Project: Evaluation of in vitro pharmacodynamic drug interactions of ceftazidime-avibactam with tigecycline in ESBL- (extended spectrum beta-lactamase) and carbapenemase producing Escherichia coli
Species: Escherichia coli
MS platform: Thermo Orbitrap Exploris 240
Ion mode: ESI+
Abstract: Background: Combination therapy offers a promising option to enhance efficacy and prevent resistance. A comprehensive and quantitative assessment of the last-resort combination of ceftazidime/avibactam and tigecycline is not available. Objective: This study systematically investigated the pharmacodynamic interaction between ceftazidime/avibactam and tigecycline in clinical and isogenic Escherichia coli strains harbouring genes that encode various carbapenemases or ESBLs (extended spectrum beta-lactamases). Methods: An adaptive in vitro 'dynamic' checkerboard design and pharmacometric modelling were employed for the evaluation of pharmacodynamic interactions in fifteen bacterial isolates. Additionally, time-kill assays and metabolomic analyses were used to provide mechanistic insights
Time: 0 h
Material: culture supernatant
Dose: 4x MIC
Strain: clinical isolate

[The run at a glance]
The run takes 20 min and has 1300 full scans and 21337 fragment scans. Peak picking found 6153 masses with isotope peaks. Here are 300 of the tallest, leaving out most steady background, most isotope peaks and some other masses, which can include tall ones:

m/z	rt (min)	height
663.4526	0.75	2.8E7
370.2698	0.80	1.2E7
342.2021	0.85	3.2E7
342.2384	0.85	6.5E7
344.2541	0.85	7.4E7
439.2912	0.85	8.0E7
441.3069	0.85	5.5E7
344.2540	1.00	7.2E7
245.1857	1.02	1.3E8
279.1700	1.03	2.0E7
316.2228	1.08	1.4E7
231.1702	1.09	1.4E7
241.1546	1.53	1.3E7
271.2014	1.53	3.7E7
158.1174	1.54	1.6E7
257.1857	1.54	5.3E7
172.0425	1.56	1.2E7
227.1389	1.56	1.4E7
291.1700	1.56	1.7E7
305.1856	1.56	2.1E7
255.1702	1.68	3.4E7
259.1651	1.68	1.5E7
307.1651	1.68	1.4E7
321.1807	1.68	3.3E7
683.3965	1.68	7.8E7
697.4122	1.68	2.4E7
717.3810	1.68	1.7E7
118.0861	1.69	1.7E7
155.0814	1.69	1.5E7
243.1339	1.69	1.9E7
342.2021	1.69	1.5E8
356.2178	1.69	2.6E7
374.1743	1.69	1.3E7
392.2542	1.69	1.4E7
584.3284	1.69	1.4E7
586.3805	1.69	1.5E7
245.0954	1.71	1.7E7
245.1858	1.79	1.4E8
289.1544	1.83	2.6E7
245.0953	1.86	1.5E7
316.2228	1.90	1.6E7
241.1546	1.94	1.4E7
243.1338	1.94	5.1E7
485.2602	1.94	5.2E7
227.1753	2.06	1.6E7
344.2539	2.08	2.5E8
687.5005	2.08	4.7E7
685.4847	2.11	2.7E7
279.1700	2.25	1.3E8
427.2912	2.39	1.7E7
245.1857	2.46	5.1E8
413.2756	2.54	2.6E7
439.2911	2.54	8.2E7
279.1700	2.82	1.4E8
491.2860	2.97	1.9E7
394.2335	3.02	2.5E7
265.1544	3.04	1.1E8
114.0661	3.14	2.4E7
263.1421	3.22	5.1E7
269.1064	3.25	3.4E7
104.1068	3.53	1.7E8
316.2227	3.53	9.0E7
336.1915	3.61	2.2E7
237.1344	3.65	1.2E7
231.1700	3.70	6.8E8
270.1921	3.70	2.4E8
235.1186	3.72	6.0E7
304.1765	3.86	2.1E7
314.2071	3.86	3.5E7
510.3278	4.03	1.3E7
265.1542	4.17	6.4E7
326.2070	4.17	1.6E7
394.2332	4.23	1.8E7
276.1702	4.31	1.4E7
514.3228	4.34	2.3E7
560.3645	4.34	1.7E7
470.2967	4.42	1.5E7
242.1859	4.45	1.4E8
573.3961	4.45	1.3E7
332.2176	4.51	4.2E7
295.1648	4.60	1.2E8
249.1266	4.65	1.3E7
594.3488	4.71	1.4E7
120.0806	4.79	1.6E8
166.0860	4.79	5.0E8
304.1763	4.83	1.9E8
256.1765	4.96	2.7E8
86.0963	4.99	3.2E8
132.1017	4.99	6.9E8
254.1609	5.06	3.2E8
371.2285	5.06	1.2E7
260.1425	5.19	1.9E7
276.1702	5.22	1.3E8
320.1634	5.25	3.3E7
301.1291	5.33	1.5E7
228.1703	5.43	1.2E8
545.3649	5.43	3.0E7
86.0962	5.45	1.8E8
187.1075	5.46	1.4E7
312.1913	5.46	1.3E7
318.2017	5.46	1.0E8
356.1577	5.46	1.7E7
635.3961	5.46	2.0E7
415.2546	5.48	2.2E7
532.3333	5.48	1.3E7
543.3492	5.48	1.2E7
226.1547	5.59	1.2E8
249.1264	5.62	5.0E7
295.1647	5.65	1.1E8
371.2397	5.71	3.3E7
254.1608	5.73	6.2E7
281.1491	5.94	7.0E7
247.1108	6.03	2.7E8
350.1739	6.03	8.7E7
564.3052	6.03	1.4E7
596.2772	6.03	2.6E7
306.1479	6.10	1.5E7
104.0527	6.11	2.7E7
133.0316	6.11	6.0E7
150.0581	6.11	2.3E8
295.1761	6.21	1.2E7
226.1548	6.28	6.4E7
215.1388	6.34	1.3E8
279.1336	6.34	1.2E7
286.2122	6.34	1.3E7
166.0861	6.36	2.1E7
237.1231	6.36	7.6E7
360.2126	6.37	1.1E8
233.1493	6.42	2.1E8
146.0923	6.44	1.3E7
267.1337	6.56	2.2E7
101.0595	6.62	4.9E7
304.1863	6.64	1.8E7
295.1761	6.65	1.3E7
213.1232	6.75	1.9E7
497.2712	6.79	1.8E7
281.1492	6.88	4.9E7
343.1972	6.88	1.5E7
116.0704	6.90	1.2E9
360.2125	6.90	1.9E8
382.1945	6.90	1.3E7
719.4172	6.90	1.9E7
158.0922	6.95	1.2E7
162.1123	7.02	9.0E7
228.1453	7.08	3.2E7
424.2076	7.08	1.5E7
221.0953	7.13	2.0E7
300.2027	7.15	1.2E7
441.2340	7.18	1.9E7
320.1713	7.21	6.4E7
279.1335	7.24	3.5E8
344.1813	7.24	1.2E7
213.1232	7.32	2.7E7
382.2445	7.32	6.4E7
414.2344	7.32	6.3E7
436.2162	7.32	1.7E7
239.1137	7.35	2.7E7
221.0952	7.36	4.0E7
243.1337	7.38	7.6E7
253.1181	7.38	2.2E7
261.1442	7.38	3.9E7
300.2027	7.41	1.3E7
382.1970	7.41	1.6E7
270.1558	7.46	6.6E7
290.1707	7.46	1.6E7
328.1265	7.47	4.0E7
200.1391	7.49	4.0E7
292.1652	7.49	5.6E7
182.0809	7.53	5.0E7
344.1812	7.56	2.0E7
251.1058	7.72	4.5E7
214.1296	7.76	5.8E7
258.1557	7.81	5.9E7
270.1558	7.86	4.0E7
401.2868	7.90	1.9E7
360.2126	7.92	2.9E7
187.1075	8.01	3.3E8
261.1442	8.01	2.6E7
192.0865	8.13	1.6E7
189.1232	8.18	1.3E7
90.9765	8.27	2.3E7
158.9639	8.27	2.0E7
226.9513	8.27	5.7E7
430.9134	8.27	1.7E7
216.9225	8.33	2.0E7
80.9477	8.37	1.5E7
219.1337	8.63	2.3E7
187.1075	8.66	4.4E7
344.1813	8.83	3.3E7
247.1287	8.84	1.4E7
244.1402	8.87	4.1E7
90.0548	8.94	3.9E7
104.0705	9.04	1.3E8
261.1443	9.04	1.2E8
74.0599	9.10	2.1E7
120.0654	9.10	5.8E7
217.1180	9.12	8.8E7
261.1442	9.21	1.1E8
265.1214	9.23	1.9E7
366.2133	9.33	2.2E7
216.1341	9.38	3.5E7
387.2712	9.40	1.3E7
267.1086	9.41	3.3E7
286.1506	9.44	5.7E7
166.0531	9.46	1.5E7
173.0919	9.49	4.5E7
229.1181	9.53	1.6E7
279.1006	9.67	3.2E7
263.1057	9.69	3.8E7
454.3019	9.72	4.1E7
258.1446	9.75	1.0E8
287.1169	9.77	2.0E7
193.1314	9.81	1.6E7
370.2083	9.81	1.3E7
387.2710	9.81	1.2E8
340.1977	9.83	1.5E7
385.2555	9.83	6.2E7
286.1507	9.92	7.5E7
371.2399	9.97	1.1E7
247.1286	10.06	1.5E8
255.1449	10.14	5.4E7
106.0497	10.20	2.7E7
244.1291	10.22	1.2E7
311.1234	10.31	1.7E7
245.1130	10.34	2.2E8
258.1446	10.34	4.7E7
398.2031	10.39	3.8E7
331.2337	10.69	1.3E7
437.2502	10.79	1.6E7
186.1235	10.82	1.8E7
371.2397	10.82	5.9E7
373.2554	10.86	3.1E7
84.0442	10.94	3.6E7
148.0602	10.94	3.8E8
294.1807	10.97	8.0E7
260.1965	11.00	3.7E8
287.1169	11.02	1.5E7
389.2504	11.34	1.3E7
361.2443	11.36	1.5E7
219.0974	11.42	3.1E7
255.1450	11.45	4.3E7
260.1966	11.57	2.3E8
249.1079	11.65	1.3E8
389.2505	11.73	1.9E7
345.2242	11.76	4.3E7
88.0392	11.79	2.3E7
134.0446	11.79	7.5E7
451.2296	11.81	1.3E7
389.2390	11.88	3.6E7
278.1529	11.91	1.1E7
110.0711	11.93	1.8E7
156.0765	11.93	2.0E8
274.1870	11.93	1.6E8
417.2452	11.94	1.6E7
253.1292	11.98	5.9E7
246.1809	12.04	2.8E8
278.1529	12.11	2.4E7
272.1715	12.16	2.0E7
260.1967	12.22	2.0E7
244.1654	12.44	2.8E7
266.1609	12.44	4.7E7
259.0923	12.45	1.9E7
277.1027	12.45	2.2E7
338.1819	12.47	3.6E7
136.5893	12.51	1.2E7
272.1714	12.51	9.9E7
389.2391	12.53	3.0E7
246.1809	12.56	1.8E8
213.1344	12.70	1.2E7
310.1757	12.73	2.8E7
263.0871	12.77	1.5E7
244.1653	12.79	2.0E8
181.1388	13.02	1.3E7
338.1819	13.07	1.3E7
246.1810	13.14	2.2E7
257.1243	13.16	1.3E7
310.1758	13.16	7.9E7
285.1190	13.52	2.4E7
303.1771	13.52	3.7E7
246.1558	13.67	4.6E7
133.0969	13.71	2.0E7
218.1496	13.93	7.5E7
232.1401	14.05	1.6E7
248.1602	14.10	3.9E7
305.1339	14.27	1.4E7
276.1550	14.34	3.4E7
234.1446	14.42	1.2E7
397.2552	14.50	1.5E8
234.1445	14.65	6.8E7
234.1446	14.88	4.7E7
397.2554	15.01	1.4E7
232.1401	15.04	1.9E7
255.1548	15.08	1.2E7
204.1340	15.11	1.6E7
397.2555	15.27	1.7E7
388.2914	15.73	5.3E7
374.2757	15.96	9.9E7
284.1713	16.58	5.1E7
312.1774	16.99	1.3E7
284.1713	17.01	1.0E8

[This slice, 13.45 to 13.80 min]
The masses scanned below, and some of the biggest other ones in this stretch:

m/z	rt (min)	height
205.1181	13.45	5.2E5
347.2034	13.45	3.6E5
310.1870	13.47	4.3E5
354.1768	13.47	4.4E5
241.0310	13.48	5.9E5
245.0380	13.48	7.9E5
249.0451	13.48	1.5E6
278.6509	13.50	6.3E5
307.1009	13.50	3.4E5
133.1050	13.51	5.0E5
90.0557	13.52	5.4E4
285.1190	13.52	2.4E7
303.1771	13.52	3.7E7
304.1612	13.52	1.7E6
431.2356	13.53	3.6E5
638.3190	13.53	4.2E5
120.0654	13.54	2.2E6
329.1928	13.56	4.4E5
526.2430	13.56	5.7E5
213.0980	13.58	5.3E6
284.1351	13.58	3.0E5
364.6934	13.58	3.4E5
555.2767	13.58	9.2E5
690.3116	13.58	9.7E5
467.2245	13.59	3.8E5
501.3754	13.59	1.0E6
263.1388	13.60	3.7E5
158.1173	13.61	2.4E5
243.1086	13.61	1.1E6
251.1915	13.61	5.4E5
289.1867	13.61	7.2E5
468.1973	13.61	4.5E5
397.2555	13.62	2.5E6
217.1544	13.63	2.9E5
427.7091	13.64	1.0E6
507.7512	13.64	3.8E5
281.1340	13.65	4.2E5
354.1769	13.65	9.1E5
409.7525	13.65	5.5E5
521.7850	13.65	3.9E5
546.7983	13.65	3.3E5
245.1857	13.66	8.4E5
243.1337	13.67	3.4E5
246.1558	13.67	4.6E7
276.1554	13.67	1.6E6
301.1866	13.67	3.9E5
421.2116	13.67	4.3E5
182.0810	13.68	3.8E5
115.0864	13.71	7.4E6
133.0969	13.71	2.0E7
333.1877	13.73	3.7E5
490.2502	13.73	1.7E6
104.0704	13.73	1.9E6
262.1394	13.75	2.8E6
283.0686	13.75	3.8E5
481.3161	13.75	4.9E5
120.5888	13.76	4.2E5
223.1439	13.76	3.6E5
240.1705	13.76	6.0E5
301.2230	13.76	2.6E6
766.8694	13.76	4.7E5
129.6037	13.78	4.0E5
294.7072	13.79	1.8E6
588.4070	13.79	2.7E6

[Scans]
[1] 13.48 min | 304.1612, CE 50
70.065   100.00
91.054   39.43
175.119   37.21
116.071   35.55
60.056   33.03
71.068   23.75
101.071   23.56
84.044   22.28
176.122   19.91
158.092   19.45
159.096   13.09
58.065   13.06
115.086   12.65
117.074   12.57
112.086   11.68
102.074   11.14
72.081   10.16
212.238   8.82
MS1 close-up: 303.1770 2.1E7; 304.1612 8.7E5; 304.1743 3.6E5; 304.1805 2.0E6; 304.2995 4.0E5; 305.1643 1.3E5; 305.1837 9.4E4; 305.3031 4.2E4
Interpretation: Likely formula C11H21N5O5 ([M+H]+, ion C11H22N5O5+).
Assigned peaks: 175.119: C6H15N4O2+; 158.092: C6H12N3O2+; 116.071: C5H10NO2+; 115.086: C5H11N2O+; 112.086: C5H10N3+; 101.071: C4H9N2O+; 91.054: C7H7+; 84.044: C4H6NO+; 72.081: C4H10N+; 70.065: C4H8N+; 58.065: C3H8N+

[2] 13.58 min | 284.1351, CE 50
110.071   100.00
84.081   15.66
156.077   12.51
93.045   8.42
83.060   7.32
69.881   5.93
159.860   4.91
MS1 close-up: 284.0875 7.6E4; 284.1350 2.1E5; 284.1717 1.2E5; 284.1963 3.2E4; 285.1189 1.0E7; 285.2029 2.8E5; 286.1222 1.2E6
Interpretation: Likely formula C11H17N5O4 ([M+H]+, ion C11H18N5O4+).
Assigned peaks: 156.077: C6H10N3O2+; 110.071: C5H8N3+; 93.045: C5H5N2+; 84.081: C5H10N+; 83.060: C4H7N2+

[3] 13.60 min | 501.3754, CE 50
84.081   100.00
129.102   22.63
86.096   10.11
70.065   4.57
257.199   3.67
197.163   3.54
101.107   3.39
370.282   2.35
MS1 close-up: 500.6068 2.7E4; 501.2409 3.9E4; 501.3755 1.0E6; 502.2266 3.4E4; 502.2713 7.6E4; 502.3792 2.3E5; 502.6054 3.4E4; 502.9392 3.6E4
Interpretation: Ion formula C24H49N6O5+; adduct and structure open. Likely class: Polypeptides.
Assigned peaks: 129.102: C6H13N2O+; 86.096: C5H12N+; 84.081: C5H10N+; 70.065: C4H8N+

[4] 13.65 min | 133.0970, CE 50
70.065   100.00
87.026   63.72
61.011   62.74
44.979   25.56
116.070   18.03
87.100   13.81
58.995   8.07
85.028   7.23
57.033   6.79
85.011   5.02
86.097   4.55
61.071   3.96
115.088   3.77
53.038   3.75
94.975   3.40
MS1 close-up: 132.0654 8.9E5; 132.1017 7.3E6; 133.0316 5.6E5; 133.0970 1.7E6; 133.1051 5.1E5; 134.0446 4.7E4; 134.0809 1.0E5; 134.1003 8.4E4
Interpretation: Ion formula C5H13N2O2+; adduct and structure open. A better scan would help confirm this. Much of the strong signal is not assigned to this ion.

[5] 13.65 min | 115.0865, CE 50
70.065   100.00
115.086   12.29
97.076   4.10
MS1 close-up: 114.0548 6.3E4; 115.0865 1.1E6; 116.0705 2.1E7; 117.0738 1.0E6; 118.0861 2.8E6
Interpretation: Ion formula C5H11N2O+; adduct and structure open. Likely class: Carboxylic acids and derivatives.
Assigned peaks: 115.086: C5H11N2O+ precursor; 97.076: C5H9N2+ (H2O lost); 70.065: C4H8N+ (CH3NO lost)

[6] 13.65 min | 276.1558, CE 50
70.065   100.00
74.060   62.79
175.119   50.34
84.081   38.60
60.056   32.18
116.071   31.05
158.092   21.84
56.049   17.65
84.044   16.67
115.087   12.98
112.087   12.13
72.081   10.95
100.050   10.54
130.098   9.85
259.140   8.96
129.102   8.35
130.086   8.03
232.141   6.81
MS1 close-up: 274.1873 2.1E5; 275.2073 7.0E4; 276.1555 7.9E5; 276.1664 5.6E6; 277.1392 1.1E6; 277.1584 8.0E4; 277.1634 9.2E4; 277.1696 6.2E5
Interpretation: Tentative composition C11H22N3O5+. The spectrum may be mixed.
Assigned peaks: 158.092: C6H12N3O2+; 130.098: C5H12N3O+; 130.086: C6H12NO2+; 129.102: C6H13N2O+; 116.071: C5H10NO2+; 115.087: C5H11N2O+; 112.087: C5H10N3+; 100.050: C3H6N3O+; 84.081: C5H10N+; 84.044: C4H6NO+; 74.060: C3H8NO+; 72.081: C4H10N+; 70.065: C4H8N+; 56.049: C3H6N+

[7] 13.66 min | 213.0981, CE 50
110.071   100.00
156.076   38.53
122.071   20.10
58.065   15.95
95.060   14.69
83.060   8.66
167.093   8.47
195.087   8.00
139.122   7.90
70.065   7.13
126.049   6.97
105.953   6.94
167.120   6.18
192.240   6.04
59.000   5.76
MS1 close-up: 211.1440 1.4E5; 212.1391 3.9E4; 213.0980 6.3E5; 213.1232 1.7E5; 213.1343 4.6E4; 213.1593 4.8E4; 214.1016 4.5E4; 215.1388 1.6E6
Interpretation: [M+H]+ of C8H12N4O3; probably Gly-his, NCC(=O)NC(Cc1cnc[nH]1)C(=O)O or a near isomer. Likely class: Carboxylic acids and derivatives.
Assigned peaks: 195.087: C8H11N4O2+ (H2O lost); 167.093: C7H11N4O+ (CH2O2 lost); 156.076: C6H10N3O2+ (C2H3NO lost); 122.071: C6H8N3+ (C2H5NO3 lost); 110.071: C5H8N3+; 95.060: C5H7N2+; 83.060: C4H7N2+; 70.065: C4H8N+; 58.065: C3H8N+

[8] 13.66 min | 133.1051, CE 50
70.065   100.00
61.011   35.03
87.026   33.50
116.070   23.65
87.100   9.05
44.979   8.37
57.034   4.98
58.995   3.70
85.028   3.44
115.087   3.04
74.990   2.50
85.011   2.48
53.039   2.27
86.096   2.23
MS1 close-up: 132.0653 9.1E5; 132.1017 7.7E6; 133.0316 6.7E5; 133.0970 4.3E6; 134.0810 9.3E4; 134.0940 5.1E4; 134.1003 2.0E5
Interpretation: Likely formula C6H13NO2 ([M+H]+, ion C6H14NO2+). What was isolated is the M+1 isotope of that ion. The spectrum may be mixed.

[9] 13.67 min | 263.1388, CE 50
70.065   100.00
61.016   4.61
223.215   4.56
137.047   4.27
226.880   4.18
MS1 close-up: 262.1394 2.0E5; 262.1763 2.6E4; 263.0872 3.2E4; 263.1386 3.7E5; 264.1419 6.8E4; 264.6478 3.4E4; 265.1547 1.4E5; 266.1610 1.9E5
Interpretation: Tentative composition C14H19N2O3+.
Possible structures for C14H18N2O3 [M+H]+ (probability): Prolylyphenylalanine, O=C(O)C(Cc1ccccc1)NC(=O)C1CCCN1 (0.29); none of these (0.71)
Assigned peaks: 70.065: C4H8N+

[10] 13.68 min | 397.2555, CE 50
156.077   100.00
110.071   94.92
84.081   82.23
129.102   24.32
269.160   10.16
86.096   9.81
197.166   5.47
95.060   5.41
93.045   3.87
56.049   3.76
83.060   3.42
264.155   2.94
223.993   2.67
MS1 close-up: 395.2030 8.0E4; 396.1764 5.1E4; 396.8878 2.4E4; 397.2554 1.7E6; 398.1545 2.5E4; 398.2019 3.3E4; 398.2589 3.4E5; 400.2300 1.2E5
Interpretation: Tentatively CC(C)CC(NC(=O)C(Cc1cnc[nH]1)NC(=O)C(N)CCCCN)C(=O)O or a related isomer (C18H32N6O4, [M+H]+). Likely class: Polypeptides.
Assigned peaks: 269.160: C12H21N4O3+; 197.166: C11H21N2O+; 156.077: C6H10N3O2+; 129.102: C6H13N2O+; 110.071: C5H8N3+; 95.060: C5H7N2+; 86.096: C5H12N+; 84.081: C5H10N+

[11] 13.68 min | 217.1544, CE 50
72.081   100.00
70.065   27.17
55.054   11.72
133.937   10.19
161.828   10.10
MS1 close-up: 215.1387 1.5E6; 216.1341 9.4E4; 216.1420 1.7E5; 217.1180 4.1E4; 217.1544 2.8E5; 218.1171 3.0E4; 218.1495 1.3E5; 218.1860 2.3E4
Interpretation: Likely formula C10H20N2O3 ([M+H]+, ion C10H21N2O3+). Likely class: Carboxylic acids and derivatives.
Possible structures for C10H20N2O3 [M+H]+ (probability): Valylvaline, CC(C)C(N)C(=O)NC(C(=O)O)C(C)C (0.42); 2-(2-aminopentanoylamino)-3-methylbutanoic acid, CCCC(N)C(=O)NC(C(=O)O)C(C)C (0.03); none of these (0.55)
Assigned peaks: 72.081: C4H10N+; 70.065: C4H8N+; 55.054: C4H7+

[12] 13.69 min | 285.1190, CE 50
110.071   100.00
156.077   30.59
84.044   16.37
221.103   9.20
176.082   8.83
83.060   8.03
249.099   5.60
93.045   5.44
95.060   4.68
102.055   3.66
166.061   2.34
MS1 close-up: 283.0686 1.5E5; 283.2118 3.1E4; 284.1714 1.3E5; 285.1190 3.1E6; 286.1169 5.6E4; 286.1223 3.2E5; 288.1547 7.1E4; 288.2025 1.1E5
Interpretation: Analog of Ser-His (NC(CO)C(=O)NC(Cc1cnc[nH]1)C(=O)O); mass difference +42.0106, +C2H2O. Likely C11H16N4O5, observed as [M+H]+. Treat the relationship as a lead only.
Assigned peaks: 249.099: C11H13N4O3+ (2 H2O lost); 221.103: C10H13N4O2+ (CH2O2 + H2O lost); 176.082: C9H10N3O+; 166.061: C7H8N3O2+; 156.077: C6H10N3O2+; 110.071: C5H8N3+; 102.055: C4H8NO2+; 95.060: C5H7N2+; 93.045: C5H5N2+; 84.044: C4H6NO+; 83.060: C4H7N2+

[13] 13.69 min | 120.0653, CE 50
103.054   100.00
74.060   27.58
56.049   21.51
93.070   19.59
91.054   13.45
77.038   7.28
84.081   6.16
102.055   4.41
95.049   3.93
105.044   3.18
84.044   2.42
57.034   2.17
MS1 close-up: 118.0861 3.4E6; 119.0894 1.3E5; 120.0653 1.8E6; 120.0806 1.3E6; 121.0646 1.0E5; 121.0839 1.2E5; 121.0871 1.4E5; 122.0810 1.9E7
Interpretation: Ion formula C4H10NO3+; adduct and structure open.

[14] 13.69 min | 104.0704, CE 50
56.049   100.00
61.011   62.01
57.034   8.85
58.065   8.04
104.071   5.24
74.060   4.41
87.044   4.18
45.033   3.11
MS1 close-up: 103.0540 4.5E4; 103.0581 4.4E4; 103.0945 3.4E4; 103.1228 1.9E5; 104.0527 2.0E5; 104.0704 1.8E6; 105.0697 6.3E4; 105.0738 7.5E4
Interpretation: Likely formula C4H9NO2 ([M+H]+, ion C4H10NO2+).
Possible structures for C4H9NO2 [M+H]+ (probability): (3-aminooxetan-3-yl)methanol, NC1(CO)COC1 (0.11); none of these (0.89)
Assigned peaks: 104.071: C4H10NO2+ precursor; 87.044: C4H7O2+ (NH3 lost); 74.060: C3H8NO+ (CH2O lost); 58.065: C3H8N+ (CH2O2 lost); 57.034: C3H5O+ (CH5NO lost); 56.049: C3H6N+ (CH4O2 lost)

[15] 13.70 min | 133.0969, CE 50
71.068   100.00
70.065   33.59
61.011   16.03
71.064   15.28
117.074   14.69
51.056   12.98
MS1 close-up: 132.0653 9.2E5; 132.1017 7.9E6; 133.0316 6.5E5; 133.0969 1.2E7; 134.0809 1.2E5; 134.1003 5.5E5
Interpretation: Likely formula C5H12N2O2 ([M+H]+, ion C5H13N2O2+). Much of the strong signal is not assigned to this ion.

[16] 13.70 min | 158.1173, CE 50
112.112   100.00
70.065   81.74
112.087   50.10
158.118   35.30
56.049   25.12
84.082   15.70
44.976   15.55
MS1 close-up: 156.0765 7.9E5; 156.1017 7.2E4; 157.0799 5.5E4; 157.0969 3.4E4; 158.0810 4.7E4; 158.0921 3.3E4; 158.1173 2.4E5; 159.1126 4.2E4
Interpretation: Likely formula C8H15NO2 ([M+H]+, ion C8H16NO2+). Likely class: Carboxylic acids and derivatives.
Assigned peaks: 158.118: C8H16NO2+ precursor; 112.112: C7H14N+ (CH2O2 lost); 84.082: C5H10N+ (C3H6O2 lost); 70.065: C4H8N+ (C4H8O2 lost); 56.049: C3H6N+

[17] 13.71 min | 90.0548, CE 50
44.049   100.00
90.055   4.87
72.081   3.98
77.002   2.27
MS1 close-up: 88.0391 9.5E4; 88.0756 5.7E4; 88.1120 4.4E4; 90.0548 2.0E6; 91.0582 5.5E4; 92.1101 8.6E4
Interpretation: Likely formula C3H7NO2 ([M+H]+, ion C3H8NO2+).
Assigned peaks: 90.055: C3H8NO2+ precursor; 44.049: C2H6N+ (CH2O2 lost)

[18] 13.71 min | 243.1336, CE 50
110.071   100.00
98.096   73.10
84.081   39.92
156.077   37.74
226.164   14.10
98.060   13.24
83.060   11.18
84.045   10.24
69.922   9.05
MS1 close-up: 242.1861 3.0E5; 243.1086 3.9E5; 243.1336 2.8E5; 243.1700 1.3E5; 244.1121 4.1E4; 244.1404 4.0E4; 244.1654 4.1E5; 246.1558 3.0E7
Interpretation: Ion formula C11H19N2O4+; adduct and structure open. A better scan would help confirm this. The spectrum may be mixed.
Assigned peaks: 98.096: C6H12N+; 98.060: C5H8NO+; 84.081: C5H10N+; 84.045: C4H6NO+; 83.060: C4H7N2+

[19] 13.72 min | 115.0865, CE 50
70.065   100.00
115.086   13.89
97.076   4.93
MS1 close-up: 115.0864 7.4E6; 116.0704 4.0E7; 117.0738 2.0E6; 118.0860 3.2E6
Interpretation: Ion formula C5H11N2O+; adduct and structure open. Likely class: Carboxylic acids and derivatives.
Possible structures (probability): 3-aminopiperidin-2-one, NC1CCCNC1=O as [M+H]+ (0.27); Ornithine, NCCCC(N)C(=O)O as [M+H-H2O]+ (0.27); prolinamide, NC(=O)C1CCCN1 as [M+H]+ (0.07); none of these (0.39)
Assigned peaks: 115.086: C5H11N2O+ precursor; 97.076: C5H9N2+ (H2O lost); 70.065: C4H8N+ (CH3NO lost)

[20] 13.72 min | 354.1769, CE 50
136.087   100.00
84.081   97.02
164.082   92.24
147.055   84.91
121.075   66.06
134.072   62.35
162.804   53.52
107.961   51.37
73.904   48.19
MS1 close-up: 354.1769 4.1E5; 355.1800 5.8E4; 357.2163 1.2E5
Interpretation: Likely formula C15H23N5O5 ([M+H]+, ion C15H24N5O5+). A better scan would help confirm this.
Assigned peaks: 164.082: C8H10N3O+; 147.055: C8H7N2O+; 136.087: C7H10N3+; 134.072: C7H8N3+; 121.075: C7H9N2+; 84.081: C5H10N+

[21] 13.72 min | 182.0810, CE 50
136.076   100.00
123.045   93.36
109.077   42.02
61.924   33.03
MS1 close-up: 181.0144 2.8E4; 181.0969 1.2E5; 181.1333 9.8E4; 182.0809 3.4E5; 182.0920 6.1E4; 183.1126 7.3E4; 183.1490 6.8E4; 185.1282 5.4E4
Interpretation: Likely formula C9H11NO3 ([M+H]+, ion C9H12NO3+).
Assigned peaks: 136.076: C8H10NO+ (CH2O2 lost); 123.045: C7H7O2+ (C2H5NO lost)

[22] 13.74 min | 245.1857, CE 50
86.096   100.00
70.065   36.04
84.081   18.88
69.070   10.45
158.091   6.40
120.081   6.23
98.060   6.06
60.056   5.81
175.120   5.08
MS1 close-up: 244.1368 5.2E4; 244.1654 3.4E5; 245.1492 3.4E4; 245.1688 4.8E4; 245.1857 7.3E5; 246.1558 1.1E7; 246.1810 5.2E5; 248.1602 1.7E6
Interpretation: Tentatively H-Leu-Ile-OH, CCC(C)C(NC(=O)C(N)CC(C)C)C(=O)O or a related isomer (C12H24N2O3, [M+H]+). Likely class: Carboxylic acids and derivatives.
Assigned peaks: 120.081: C8H10N+; 98.060: C5H8NO+; 86.096: C5H12N+; 84.081: C5H10N+; 70.065: C4H8N+; 69.070: C5H9+

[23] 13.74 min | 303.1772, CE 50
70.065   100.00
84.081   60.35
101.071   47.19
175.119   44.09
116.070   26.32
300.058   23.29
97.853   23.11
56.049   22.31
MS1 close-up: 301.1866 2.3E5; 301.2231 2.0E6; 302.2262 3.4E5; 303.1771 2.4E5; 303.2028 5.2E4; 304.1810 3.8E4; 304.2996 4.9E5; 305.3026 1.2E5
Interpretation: Tentative composition C11H23N6O4+.
Assigned peaks: 175.119: C6H15N4O2+; 116.070: C5H10NO2+; 101.071: C4H9N2O+; 84.081: C5H10N+; 70.065: C4H8N+; 56.049: C3H6N+

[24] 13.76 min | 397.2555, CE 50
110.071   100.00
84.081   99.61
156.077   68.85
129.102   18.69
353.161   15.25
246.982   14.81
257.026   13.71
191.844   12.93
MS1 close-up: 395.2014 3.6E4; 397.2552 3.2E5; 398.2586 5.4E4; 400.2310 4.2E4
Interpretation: Tentatively CC(C)CC(NC(=O)C(N)CCCCN)C(=O)NC(Cc1cnc[nH]1)C(=O)O or a related isomer (C18H32N6O4, [M+H]+). Likely class: Polypeptides.
Possible structures for C18H32N6O4 [M+H]+ (probability): CC(C)CC(NC(=O)C(N)CCCCN)C(=O)NC(Cc1cnc[nH]1)C(=O)O (0.07); CCC(C)C(NC(=O)C(N)CCCCN)C(=O)NC(Cc1cnc[nH]1)C(=O)O (0.07); none of these (0.86)
Assigned peaks: 156.077: C6H10N3O2+; 129.102: C6H13N2O+; 110.071: C5H8N3+; 84.081: C5H10N+

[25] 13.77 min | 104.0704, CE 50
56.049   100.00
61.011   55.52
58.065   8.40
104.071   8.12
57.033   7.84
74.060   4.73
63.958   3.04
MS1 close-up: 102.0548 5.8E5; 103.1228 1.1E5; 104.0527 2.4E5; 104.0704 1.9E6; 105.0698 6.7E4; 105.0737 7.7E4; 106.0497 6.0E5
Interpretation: Likely formula C4H9NO2 ([M+H]+, ion C4H10NO2+).
Possible structures for C4H9NO2 [M+H]+ (probability): (3-aminooxetan-3-yl)methanol, NC1(CO)COC1 (0.11); none of these (0.89)
Assigned peaks: 104.071: C4H10NO2+ precursor; 74.060: C3H8NO+ (CH2O lost); 58.065: C3H8N+ (CH2O2 lost); 57.033: C3H5O+ (CH5NO lost); 56.049: C3H6N+ (CH4O2 lost)

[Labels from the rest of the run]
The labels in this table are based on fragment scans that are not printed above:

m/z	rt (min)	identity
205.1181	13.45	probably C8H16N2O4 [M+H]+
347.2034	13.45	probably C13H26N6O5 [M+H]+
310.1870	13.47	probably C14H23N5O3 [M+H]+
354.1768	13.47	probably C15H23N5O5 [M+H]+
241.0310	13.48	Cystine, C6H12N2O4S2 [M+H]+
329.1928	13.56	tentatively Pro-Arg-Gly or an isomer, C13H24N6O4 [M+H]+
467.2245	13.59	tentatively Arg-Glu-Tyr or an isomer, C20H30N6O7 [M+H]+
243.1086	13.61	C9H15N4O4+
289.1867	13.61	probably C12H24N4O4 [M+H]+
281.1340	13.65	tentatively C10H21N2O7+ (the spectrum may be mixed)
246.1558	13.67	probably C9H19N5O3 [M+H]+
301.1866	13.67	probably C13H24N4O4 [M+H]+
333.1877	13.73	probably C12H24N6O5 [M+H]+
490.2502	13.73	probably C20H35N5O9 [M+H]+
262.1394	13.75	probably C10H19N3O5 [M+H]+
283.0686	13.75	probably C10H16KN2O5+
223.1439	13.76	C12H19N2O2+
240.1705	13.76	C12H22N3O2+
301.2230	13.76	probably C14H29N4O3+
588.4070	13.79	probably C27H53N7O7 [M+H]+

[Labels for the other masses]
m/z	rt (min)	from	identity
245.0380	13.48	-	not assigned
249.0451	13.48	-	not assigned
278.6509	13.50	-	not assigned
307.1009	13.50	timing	probably [M+Na]+ of the molecule that gives 285.1190 (C11H16N4O5)
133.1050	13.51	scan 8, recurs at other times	perhaps an isotope peak of C6H14NO2+ (perhaps background, or a peak's tail)
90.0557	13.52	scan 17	probably C3H7NO2 [M+H]+
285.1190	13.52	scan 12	probably C11H16N4O5 [M+H]+
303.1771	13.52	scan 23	tentatively C11H23N6O4+
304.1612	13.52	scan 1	probably C11H21N5O5 [M+H]+
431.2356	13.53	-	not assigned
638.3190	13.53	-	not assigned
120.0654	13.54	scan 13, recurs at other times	probably C4H10NO3+ (perhaps background, or a peak's tail)
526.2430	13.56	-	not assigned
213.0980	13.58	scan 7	likely Gly-his or an isomer, C8H12N4O3 [M+H]+
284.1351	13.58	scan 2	probably C11H17N5O4 [M+H]+
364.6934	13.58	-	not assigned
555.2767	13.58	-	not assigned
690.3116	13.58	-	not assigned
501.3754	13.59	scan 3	C24H49N6O5+
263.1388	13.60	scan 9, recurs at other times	tentatively C14H19N2O3+ (perhaps background, or a peak's tail)
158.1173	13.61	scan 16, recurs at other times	probably C8H15NO2 [M+H]+ (perhaps background, or a peak's tail)
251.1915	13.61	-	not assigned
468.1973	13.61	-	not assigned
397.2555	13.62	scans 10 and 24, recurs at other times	tentatively CC(C)CC(NC(=O)C(Cc1cnc[nH]1)NC(=O)C(N)CCCCN)C(=O)O or an isomer, C18H32N6O4 [M+H]+ (perhaps background, or a peak's tail)
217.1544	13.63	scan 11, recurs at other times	probably C10H20N2O3 [M+H]+ (perhaps background, or a peak's tail)
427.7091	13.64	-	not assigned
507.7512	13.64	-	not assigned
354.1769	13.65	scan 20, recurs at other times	probably C15H23N5O5 [M+H]+ (perhaps background, or a peak's tail)
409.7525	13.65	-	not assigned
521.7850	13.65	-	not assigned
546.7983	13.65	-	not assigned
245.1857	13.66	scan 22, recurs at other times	tentatively H-Leu-Ile-OH or an isomer, C12H24N2O3 [M+H]+ (perhaps background, or a peak's tail)
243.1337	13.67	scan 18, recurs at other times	probably C11H19N2O4+ (the spectrum may be mixed) (perhaps background, or a peak's tail)
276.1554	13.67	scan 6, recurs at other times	tentatively C11H22N3O5+ (the spectrum may be mixed) (perhaps background, or a peak's tail)
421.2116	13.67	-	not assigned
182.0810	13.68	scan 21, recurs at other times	probably C9H11NO3 [M+H]+ (perhaps background, or a peak's tail)
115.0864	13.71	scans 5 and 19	C5H11N2O+
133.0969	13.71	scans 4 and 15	probably C5H12N2O2 [M+H]+ (the spectrum may be mixed)
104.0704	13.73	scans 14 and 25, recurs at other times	probably C4H9NO2 [M+H]+ (perhaps background, or a peak's tail)
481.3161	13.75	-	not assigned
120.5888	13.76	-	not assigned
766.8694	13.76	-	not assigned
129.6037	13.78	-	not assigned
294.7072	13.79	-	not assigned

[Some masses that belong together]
- At 13.52 min, 2 masses probably come from one molecule, C11H16N4O5: 285.1190 [M+H]+ and 307.1009 [M+Na]+.